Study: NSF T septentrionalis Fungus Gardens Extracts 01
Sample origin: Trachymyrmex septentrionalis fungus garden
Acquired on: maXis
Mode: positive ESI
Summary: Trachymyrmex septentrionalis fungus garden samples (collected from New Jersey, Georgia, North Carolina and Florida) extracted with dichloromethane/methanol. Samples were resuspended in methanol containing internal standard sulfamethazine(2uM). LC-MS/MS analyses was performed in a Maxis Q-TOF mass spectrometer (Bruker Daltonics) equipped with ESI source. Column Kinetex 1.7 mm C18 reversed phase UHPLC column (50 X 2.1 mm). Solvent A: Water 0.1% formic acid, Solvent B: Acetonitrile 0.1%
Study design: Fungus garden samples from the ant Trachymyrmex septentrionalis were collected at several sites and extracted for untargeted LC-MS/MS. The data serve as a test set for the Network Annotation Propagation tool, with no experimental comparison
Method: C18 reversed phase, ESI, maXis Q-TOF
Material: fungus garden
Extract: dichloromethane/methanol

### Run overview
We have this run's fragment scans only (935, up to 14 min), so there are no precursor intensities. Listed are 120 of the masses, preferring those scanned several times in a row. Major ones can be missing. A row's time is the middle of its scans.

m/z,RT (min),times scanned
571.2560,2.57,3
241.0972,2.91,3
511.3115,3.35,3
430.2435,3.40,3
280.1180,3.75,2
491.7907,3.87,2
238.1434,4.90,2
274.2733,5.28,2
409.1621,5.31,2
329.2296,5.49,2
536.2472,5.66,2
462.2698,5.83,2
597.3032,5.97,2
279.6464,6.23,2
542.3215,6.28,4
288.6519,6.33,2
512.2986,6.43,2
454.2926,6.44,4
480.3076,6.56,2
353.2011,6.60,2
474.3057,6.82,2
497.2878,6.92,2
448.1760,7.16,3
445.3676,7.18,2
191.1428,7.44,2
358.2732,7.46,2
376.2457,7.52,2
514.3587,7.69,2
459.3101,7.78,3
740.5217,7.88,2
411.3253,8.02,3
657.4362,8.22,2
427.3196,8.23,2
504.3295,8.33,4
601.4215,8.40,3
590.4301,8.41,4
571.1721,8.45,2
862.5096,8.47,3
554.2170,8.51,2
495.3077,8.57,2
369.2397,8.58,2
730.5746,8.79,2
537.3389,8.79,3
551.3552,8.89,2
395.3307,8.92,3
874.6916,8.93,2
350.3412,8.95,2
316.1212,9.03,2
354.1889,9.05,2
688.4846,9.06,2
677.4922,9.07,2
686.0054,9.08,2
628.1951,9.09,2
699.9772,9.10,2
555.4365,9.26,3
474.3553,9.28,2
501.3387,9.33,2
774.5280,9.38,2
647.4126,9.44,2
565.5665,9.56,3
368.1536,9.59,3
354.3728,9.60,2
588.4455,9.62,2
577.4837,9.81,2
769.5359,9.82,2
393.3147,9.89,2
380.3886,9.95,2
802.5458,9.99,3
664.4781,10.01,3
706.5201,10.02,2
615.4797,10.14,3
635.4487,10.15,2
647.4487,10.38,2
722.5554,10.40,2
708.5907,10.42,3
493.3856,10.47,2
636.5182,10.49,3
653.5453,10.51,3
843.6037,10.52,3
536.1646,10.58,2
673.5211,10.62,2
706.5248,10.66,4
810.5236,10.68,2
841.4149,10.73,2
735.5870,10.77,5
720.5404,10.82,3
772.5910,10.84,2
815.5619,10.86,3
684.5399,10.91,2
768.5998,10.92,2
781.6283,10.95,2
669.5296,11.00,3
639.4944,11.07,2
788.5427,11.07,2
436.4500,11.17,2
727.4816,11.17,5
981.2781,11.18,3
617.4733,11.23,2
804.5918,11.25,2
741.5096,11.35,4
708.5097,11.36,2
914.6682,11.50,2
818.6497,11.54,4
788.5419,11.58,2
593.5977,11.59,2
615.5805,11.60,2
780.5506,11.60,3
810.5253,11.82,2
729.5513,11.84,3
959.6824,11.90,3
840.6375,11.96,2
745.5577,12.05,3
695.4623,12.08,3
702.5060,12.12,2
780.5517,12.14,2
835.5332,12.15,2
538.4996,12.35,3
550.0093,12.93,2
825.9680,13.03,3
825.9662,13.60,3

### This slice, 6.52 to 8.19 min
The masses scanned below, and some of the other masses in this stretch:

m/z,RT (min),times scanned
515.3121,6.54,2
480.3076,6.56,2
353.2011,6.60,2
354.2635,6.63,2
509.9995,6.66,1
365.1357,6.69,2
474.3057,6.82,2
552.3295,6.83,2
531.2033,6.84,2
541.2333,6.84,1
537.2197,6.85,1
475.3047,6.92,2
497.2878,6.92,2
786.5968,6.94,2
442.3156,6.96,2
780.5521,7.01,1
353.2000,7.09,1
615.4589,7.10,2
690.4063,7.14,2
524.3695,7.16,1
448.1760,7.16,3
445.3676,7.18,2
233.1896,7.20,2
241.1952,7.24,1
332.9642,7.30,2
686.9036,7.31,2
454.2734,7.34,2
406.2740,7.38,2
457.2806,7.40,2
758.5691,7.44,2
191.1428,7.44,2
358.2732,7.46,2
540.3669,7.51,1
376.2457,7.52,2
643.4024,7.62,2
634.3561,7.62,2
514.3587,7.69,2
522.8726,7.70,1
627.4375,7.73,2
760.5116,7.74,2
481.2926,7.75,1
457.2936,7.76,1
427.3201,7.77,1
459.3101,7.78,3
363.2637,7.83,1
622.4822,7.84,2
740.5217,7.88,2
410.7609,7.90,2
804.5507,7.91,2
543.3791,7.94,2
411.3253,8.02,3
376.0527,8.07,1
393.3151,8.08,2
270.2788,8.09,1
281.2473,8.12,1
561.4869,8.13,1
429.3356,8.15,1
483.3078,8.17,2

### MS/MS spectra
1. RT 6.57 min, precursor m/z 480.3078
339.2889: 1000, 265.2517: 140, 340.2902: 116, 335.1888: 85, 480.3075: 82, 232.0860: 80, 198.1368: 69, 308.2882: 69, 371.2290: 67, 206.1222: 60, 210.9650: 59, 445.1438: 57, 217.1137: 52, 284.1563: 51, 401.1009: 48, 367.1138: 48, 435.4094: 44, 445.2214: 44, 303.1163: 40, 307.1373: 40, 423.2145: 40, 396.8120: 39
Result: Level 3: LPE 18:1 | C23H46NO7P | [M+H]+.
Peaks:
  265.2517 = C18H33O+
  339.2889 = C21H39O3+
  480.3075 = C23H47NO7P+ (precursor)

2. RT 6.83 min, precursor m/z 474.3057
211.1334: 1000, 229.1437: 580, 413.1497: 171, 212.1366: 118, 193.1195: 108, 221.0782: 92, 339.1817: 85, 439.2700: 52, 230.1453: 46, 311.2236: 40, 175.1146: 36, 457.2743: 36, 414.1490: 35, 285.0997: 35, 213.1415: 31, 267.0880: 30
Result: Composition C24H44NO8+; not identified further.
Peaks:
  211.1334 = C12H19O3+
  229.1437 = C12H21O4+
  439.2700 = C24H39O7+ (loss of H2O + NH3)

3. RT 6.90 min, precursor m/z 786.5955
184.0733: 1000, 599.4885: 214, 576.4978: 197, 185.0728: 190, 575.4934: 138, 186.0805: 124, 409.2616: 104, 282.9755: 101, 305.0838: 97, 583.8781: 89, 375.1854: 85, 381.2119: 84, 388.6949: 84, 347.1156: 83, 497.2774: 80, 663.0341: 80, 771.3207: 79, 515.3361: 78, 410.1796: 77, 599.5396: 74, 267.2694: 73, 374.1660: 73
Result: Lipid: PC 36:2 (C44H84NO8P, [M+H]+).
Peaks:
  184.0733 = C5H15NO4P+
  409.2616 = C26H35NO3+•
  576.4978 = C36H66NO4+
  599.5396 = C40H71O3+

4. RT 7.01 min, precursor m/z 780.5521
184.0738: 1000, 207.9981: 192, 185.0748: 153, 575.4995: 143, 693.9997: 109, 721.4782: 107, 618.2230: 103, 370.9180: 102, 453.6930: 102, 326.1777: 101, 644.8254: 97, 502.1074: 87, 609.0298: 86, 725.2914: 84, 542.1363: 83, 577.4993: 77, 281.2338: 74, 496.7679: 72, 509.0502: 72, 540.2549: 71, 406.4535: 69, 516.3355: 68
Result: Composition C42H80NNaO8P+; not identified further. This ion alone may not settle the call.
Peaks:
  207.9981 = C3H8NNaO6P+
  575.4995 = C35H68NaO4+
  577.4993 = C40H65O2+
  721.4782 = C39H71NaO8P+ (loss of C3H9N)

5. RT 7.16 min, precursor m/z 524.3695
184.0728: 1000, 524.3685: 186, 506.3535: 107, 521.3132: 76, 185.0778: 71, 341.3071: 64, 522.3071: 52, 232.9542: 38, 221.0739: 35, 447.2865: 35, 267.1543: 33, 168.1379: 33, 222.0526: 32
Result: Composition C26H55NO7P+; not identified further.
Peaks:
  184.0728 = C5H15NO4P+
  524.3685 = C26H55NO7P+ (precursor)

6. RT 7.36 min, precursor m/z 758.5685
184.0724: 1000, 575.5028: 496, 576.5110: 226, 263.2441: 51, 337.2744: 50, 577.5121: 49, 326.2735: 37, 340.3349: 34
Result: Level 3: PC 34:2 | C42H80NO8P | [M+H]+.
Peaks:
  184.0724 = C5H15NO4P+
  337.2744 = C21H37O3+
  575.5028 = C37H67O4+

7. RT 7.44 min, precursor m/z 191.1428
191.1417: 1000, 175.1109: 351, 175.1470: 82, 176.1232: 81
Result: Composition C13H19O+; not identified further.
Peaks:
  175.1109 = C12H15O+ (loss of CH4)
  191.1417 = C13H19O+ (precursor)
Candidates for C13H18O [M+H]+, with the chance of each:
  1-(4-pentylphenyl)ethanone, CCCCCc1ccc(C(C)=O)cc1, p=0.26
  none of these, p=0.74

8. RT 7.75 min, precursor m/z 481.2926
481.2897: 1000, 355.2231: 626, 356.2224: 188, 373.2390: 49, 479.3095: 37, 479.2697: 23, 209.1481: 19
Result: Likely formula C28H42O5 ([M+Na]+, ion C28H42NaO5+). This scan alone may not settle the call.
Peaks:
  355.2231 = C21H32NaO3+
  481.2897 = C28H42NaO5+ (precursor)
Candidates for C28H42O5 [M+Na]+, with the chance of each:
  Chaxine B, CC(C)C(C)C=CC(C)C1CCC2C(=CC(=O)OC3(C)CCC(O)CC3=O)C(=O)CCC21C, p=0.30
  CC(C)C(C)C=CC(C)C1CCC2C(=CC(=O)OC3CCC(C)(O)C(=O)C3)C(=O)CCC21C, p=0.03
  none of these, p=0.67

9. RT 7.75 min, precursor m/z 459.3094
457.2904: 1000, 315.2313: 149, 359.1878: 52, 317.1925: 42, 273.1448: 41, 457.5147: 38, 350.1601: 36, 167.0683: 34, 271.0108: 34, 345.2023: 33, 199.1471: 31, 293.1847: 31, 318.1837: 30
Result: Appears at about the same time as scan 8, and the two masses fit one molecule, C28H42O5, as [M+Na]+ there and [M+H]+ here. The ion is then C28H43O5+.

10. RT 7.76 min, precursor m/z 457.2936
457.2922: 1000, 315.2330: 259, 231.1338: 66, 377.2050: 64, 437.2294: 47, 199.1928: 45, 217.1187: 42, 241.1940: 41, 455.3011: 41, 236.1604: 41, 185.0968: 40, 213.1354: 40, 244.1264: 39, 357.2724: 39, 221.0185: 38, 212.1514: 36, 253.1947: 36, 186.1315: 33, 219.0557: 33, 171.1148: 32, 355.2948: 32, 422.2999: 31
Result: Tentative composition C28H41O5+.

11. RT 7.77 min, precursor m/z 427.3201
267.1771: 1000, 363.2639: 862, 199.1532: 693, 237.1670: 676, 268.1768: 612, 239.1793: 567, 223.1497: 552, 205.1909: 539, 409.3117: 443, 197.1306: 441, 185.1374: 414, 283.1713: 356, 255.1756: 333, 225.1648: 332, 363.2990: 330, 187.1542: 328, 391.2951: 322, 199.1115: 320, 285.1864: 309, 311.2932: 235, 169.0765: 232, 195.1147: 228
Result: Tentative composition C28H43O3+. Some main peaks are unassigned, so the spectrum may be mixed.

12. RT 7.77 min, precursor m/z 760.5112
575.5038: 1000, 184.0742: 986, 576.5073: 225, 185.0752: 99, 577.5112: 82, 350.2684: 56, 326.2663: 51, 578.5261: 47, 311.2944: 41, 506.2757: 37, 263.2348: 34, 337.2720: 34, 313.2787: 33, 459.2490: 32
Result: Level 3: PS 34:2 | C40H74NO10P | [M+H]+.
Peaks:
  311.2944 = C20H39O2+
  350.2684 = C21H36NO3+
  575.5038 = C37H67O4+

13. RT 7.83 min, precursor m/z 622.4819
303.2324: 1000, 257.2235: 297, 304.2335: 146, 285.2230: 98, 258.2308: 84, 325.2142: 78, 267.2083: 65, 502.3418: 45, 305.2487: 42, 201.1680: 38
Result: Tentative composition C40H64NO4+. This scan alone may not settle the call.
Peaks:
  303.2324 = C20H31O2+

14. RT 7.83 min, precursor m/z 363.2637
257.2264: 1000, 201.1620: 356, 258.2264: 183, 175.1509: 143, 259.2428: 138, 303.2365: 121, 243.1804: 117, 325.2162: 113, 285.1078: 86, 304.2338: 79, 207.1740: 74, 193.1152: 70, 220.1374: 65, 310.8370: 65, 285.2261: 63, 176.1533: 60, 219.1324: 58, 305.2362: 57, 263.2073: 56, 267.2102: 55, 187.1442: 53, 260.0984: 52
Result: Likely formula C21H34N2O3 ([M+H]+, ion C21H35N2O3+).
Peaks:
  187.1442 = C9H19N2O2+
  207.1740 = C14H23O+
  257.2264 = C19H29+
  259.2428 = C19H31+
  267.2102 = C20H27+

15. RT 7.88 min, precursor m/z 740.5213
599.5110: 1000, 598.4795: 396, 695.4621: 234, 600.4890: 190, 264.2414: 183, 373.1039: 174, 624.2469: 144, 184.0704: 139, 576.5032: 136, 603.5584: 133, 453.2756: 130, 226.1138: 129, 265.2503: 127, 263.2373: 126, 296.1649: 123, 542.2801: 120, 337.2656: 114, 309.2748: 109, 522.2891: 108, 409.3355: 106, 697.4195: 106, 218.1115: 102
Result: Composition C41H75NO8P+; not identified further.

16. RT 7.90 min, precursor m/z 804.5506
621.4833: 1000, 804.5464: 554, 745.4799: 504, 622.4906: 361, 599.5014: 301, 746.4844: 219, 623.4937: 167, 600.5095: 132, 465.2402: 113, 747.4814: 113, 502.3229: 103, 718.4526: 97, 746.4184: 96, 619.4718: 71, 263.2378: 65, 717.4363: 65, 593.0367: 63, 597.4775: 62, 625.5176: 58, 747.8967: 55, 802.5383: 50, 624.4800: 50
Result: A weak lead: PC 36:4, C44H80NO8P, [M+Na]+.
Peaks:
  263.2378 = C18H31O+
  465.2402 = C25H38O6P+
  622.4906 = C35H70NNaO4P+
  745.4799 = C41H71NaO8P+ (loss of C3H9N)
  804.5464 = C44H80NNaO8P+ (precursor)

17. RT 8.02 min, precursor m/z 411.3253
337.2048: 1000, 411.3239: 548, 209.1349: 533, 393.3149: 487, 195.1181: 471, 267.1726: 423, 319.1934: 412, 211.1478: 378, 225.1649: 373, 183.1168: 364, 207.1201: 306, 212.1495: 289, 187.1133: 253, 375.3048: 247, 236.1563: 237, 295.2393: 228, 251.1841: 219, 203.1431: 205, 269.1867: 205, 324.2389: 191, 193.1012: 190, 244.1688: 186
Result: Tentative composition C28H43O2+. Some main peaks are unassigned, so the spectrum may be mixed.

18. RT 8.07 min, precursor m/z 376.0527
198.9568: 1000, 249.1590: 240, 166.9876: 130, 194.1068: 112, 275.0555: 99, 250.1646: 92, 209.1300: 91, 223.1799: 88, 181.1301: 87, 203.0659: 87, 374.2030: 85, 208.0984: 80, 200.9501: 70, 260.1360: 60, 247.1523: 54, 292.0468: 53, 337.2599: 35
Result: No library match. No formula scored well.

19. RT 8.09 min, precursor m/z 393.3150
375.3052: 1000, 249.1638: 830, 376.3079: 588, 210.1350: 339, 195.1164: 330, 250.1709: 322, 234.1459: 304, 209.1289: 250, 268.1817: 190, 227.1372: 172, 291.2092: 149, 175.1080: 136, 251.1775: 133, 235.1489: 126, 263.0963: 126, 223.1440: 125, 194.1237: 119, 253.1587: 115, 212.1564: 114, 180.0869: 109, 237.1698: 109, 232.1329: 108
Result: Tentative composition C28H41O+.
Peaks:
  195.1164 = C15H15+
  212.1564 = C16H20+•
  249.1638 = C19H21+
  250.1709 = C19H22+•
  253.1587 = C18H21O+
  268.1817 = C19H24O+•
  291.2092 = C22H27+
  375.3052 = C28H39+ (loss of H2O)
Candidates, with the chance of each:
  Citreoanthrasteroide B, Cc1c2c(cc3c1CC(O)CC3)C1CCC(C(C)C=CC(C)C(C)C)C1(C)C=C2 as [M+H]+, p=0.09
  5beta,6beta-epoxy-ergosta-8(14),22-diene-3beta,7beta-diol, CC(C)C(C)C=CC(C)C1CCC2=C3C(O)C4OC45CC(O)CCC5(C)C3CCC21C as [M+H-2H2O]+, p=0.07
  ergosta-7,9(11),22-trien-3beta,5beta,6beta-triol, CC(C)C(C)C=CC(C)C1CCC2C3=CC(O)C4(O)CC(O)CCC4(C)C3=CCC21C as [M+H-2H2O]+, p=0.05
  none of these, p=0.79

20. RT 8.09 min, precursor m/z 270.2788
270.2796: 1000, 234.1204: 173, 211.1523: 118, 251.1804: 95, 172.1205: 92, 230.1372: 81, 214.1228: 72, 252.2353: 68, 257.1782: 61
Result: Tentative composition C17H36NO+. This scan alone may not settle the call.

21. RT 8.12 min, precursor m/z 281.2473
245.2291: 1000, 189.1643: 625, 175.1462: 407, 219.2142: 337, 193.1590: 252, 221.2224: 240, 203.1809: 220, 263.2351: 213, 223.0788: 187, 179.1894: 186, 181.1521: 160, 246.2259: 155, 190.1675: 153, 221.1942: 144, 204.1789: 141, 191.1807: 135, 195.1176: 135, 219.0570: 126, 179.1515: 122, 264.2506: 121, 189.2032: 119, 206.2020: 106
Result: Likely formula C18H32O2 ([M+H]+, ion C18H33O2+). Some main peaks are unassigned, so the spectrum may be mixed.

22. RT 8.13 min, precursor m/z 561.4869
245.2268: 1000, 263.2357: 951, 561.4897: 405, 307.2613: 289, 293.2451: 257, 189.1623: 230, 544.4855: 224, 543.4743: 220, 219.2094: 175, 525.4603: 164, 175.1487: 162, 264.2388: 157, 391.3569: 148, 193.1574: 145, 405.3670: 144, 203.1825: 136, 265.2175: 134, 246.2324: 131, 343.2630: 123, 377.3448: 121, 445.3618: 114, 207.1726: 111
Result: Appears at about the same time as scan 21, and the two masses fit one molecule, C18H32O2, as [M+H]+ there and [2M+H]+ here. That would make the ion C36H65O4+.
Peaks:
  175.1487 = C13H19+
  245.2268 = C18H29+
  263.2357 = C18H31O+
  391.3569 = C26H47O2+
  543.4743 = C36H63O3+ (loss of H2O)
  544.4855 = C36H64O3+•
  561.4897 = C36H65O4+ (precursor)

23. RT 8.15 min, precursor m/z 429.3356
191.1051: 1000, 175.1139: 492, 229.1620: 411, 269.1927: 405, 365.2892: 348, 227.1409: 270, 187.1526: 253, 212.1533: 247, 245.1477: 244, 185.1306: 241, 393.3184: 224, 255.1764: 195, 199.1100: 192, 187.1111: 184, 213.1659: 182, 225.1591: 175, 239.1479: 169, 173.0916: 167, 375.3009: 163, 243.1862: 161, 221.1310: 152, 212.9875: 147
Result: Tentative composition C28H45O3+. Some main peaks are unassigned, so the spectrum may be mixed.

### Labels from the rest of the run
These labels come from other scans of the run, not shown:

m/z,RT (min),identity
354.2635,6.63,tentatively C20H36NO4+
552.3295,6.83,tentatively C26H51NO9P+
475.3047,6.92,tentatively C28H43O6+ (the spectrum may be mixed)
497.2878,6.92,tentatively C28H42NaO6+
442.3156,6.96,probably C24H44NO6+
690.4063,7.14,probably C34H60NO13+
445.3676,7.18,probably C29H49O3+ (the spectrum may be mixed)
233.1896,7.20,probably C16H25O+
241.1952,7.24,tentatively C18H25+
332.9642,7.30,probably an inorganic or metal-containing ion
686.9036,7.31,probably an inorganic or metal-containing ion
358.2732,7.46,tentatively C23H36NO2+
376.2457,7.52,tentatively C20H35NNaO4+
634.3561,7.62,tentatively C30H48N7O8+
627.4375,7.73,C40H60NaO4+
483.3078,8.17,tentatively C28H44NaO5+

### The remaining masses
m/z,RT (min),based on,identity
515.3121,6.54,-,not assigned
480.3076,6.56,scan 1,"LPE 18:1, C23H46NO7P [M+H]+"
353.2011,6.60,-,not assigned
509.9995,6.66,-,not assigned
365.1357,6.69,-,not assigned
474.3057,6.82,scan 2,C24H44NO8+
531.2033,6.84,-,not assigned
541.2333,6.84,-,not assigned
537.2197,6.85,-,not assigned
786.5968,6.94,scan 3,"PC 36:2, C44H84NO8P [M+H]+"
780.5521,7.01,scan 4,probably C42H80NNaO8P+
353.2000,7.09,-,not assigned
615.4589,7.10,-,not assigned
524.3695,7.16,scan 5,C26H55NO7P+
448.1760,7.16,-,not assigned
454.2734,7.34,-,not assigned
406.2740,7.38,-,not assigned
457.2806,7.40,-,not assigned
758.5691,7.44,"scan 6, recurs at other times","PC 34:2, C42H80NO8P [M+H]+ (perhaps background, or a peak's tail)"
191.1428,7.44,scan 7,C13H19O+
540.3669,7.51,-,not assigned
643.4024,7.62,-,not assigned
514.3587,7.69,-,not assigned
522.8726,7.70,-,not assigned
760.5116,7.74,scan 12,"PS 34:2, C40H74NO10P [M+H]+"
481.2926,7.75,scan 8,probably C28H42O5 [M+Na]+
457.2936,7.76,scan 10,tentatively C28H41O5+
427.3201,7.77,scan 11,tentatively C28H43O3+ (the spectrum may be mixed)
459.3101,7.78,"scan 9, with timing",probably [M+H]+ of the molecule that gives 481.2926 (C28H42O5)
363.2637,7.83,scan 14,probably C21H34N2O3 [M+H]+
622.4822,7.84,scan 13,tentatively C40H64NO4+
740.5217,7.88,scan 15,probably C41H75NO8P+
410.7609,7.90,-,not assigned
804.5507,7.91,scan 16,"tentatively PC 36:4, C44H80NO8P [M+Na]+"
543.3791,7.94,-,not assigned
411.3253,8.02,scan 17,tentatively C28H43O2+ (the spectrum may be mixed)
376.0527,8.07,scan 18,not assigned
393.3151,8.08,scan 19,tentatively C28H41O+
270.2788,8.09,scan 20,tentatively C17H36NO+
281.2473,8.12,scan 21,probably C18H32O2 [M+H]+ (the spectrum may be mixed)
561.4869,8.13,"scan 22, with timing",probably [2M+H]+ of the molecule that gives 281.2473 (C18H32O2)
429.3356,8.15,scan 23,tentatively C28H45O3+ (the spectrum may be mixed)

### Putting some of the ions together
- At 7.75 min, 2 masses probably come from one molecule, C28H42O5: 481.2926 [M+Na]+ and 459.3101 [M+H]+.
- At 8.12 min, 2 masses probably come from one molecule, C18H32O2: 281.2473 [M+H]+ and 561.4869 [2M+H]+.